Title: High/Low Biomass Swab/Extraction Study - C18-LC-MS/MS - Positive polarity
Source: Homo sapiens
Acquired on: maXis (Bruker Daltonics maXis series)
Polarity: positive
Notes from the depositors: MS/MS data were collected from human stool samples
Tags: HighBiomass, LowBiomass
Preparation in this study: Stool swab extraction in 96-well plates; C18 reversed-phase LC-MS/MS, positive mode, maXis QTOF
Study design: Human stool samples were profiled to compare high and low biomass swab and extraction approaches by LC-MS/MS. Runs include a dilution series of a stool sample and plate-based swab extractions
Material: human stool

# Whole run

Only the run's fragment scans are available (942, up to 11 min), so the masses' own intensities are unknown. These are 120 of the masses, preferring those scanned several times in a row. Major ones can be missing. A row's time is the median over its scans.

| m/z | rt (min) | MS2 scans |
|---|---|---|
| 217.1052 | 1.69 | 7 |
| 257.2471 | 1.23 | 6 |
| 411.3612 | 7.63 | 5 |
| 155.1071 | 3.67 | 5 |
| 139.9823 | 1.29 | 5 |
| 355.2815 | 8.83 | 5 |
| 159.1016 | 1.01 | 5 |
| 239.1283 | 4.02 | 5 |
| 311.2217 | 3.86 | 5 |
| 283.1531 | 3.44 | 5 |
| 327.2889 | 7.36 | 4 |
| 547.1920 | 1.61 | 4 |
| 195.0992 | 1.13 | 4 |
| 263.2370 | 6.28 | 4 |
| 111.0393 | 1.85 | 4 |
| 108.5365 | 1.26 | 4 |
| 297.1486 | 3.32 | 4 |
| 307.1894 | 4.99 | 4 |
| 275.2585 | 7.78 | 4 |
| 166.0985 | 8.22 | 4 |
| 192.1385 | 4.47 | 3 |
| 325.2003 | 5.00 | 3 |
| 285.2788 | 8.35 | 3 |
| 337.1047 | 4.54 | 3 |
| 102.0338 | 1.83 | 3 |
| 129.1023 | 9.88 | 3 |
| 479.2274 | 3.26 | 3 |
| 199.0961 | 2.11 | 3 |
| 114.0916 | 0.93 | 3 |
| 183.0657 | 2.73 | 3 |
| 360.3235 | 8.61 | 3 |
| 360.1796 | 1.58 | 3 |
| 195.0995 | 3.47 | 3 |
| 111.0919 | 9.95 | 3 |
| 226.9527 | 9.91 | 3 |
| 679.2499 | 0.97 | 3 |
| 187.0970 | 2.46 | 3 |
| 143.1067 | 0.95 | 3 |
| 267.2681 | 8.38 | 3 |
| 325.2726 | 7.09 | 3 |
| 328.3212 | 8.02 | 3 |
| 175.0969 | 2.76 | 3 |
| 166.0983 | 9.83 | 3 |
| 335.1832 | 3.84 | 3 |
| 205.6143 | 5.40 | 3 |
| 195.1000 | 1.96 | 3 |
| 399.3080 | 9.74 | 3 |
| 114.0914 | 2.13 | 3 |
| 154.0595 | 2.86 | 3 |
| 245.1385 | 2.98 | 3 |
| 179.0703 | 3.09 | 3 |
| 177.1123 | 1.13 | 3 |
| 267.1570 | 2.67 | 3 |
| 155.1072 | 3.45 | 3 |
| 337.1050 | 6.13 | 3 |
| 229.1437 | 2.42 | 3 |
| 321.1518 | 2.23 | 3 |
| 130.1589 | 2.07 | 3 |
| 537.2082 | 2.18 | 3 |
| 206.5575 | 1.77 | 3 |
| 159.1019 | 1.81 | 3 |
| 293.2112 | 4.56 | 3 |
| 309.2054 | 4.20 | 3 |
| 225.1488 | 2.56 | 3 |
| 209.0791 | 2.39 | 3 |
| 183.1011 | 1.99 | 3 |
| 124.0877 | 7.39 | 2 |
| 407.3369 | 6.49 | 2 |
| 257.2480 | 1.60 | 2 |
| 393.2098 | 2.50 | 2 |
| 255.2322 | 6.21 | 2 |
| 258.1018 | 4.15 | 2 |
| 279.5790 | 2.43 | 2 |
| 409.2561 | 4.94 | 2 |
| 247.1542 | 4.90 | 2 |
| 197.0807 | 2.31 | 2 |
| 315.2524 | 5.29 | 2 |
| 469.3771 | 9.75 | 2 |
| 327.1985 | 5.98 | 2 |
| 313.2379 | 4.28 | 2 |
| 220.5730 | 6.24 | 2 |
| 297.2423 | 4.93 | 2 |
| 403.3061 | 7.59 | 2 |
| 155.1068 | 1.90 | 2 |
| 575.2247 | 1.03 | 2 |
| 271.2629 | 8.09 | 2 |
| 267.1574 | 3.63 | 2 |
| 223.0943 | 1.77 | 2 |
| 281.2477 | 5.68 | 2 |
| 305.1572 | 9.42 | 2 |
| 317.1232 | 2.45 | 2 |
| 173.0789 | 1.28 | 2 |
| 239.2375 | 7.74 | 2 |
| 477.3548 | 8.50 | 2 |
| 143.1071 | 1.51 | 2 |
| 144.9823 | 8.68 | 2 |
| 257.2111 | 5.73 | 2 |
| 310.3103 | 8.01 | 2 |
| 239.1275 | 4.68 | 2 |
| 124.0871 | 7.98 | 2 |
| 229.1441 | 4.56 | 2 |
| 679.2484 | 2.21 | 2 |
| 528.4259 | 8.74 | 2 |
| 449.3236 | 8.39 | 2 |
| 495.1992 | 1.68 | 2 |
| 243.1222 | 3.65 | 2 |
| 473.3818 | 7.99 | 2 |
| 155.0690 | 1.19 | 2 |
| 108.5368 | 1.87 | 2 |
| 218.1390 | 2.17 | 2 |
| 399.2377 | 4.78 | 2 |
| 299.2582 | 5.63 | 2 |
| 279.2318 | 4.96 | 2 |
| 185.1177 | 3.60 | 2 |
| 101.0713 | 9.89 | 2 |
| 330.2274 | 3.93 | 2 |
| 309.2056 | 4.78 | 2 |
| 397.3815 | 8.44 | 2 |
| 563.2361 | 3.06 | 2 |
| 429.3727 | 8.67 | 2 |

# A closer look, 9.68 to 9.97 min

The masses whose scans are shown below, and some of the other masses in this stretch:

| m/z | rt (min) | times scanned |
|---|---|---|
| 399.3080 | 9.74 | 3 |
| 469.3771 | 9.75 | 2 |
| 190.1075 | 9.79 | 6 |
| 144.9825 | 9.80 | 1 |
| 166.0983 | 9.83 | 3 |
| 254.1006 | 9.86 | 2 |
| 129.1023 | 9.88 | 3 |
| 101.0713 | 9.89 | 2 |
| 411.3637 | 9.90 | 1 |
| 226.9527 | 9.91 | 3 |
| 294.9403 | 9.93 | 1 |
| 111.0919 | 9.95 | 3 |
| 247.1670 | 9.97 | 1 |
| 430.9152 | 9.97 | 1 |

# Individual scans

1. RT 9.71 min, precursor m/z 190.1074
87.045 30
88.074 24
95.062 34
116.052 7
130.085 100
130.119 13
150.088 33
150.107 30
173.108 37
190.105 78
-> Precursor loses C2H4O2 to 130.085. Fragments with one fitting formula: 87.045 C4H7O2+. No formula scored well. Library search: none.

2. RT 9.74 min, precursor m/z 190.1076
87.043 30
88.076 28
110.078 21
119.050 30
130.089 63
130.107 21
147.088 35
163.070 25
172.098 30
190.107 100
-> Tentative composition C8H16NO4+.

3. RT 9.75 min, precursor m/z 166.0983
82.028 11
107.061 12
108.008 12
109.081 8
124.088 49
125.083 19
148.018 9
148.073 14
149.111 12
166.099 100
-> Tentative composition C8H12N3O+. This scan alone may not settle the call.

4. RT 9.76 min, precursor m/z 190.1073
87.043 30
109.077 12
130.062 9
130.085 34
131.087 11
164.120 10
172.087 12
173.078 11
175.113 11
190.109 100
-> Tentative composition C8H16NO4+.

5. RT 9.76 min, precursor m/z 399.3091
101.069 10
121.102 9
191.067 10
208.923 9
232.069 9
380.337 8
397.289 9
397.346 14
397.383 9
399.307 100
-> Fragments with one fitting formula: 121.102 C9H13+. No formula scored well. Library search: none.

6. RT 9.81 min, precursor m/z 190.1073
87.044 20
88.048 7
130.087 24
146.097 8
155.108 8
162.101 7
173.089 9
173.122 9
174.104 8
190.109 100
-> Tentative composition C8H16NO4+.

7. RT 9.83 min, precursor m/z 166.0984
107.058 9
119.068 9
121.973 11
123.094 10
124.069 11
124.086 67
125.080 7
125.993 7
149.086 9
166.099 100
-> Tentative composition C8H12N3O+. This scan alone may not settle the call.

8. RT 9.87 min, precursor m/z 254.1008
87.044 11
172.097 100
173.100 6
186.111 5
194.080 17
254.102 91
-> [M+Na]+ of C10H17NO5; best candidate, uncertain: 2-[acetyl(2-acetyloxyethyl)amino]ethyl acetate, CC(=O)OCCN(CCOC(C)=O)C(C)=O. (p = 0.61).
Structure candidates for C10H17NO5 [M+Na]+, most likely first:
  0.61 2-[acetyl(2-acetyloxyethyl)amino]ethyl acetate, CC(=O)OCCN(CCOC(C)=O)C(C)=O
  0.39 none of these
Annotated peaks:
  254.102 = C10H17NNaO5+ (precursor)
  172.097 = C8H14NO3+ loss of C2H3NaO2
  87.044 = C4H7O2+

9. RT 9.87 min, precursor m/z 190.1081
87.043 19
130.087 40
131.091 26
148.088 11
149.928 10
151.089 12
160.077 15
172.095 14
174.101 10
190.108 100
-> Tentative composition C8H16NO4+.

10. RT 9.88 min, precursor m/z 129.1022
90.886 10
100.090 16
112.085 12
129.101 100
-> Tentative composition C6H13N2O+. This scan alone may not settle the call.

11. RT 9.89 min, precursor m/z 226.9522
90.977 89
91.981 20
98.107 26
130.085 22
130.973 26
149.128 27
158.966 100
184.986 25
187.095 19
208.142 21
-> Reads as salt cluster ion. This scan alone may not settle the call. (p = 0.77)

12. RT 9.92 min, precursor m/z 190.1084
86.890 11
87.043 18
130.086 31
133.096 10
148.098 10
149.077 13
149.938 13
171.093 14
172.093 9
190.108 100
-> Tentative composition C8H16NO4+.

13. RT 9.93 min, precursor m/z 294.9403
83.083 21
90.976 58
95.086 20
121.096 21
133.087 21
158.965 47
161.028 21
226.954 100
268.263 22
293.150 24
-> No formula scored well. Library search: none.

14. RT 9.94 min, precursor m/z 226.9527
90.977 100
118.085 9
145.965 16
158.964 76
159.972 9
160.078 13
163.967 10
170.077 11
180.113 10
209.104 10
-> Reads as salt cluster ion. This scan alone may not settle the call. (p = 0.95)

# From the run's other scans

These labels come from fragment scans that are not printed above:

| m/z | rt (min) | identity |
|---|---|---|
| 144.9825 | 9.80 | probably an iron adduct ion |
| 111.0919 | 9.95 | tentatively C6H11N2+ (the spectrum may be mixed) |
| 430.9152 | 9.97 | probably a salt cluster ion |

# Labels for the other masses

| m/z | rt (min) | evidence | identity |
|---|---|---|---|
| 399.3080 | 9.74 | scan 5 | unknown |
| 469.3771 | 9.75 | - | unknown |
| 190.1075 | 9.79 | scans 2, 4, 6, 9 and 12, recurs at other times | tentatively C8H16NO4+ (perhaps background, or a peak's tail) |
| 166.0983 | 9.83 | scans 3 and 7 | tentatively C8H12N3O+ |
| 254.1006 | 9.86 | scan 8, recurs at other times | tentatively 2-[acetyl(2-acetyloxyethyl)amino]ethyl acetate, C10H17NO5 [M+Na]+, usually a lab contaminant (perhaps background, or a peak's tail) |
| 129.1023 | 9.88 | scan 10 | tentatively C6H13N2O+ |
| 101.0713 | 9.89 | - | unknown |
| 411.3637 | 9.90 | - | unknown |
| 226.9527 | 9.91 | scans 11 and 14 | probably a salt cluster ion |
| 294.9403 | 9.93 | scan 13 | unknown |
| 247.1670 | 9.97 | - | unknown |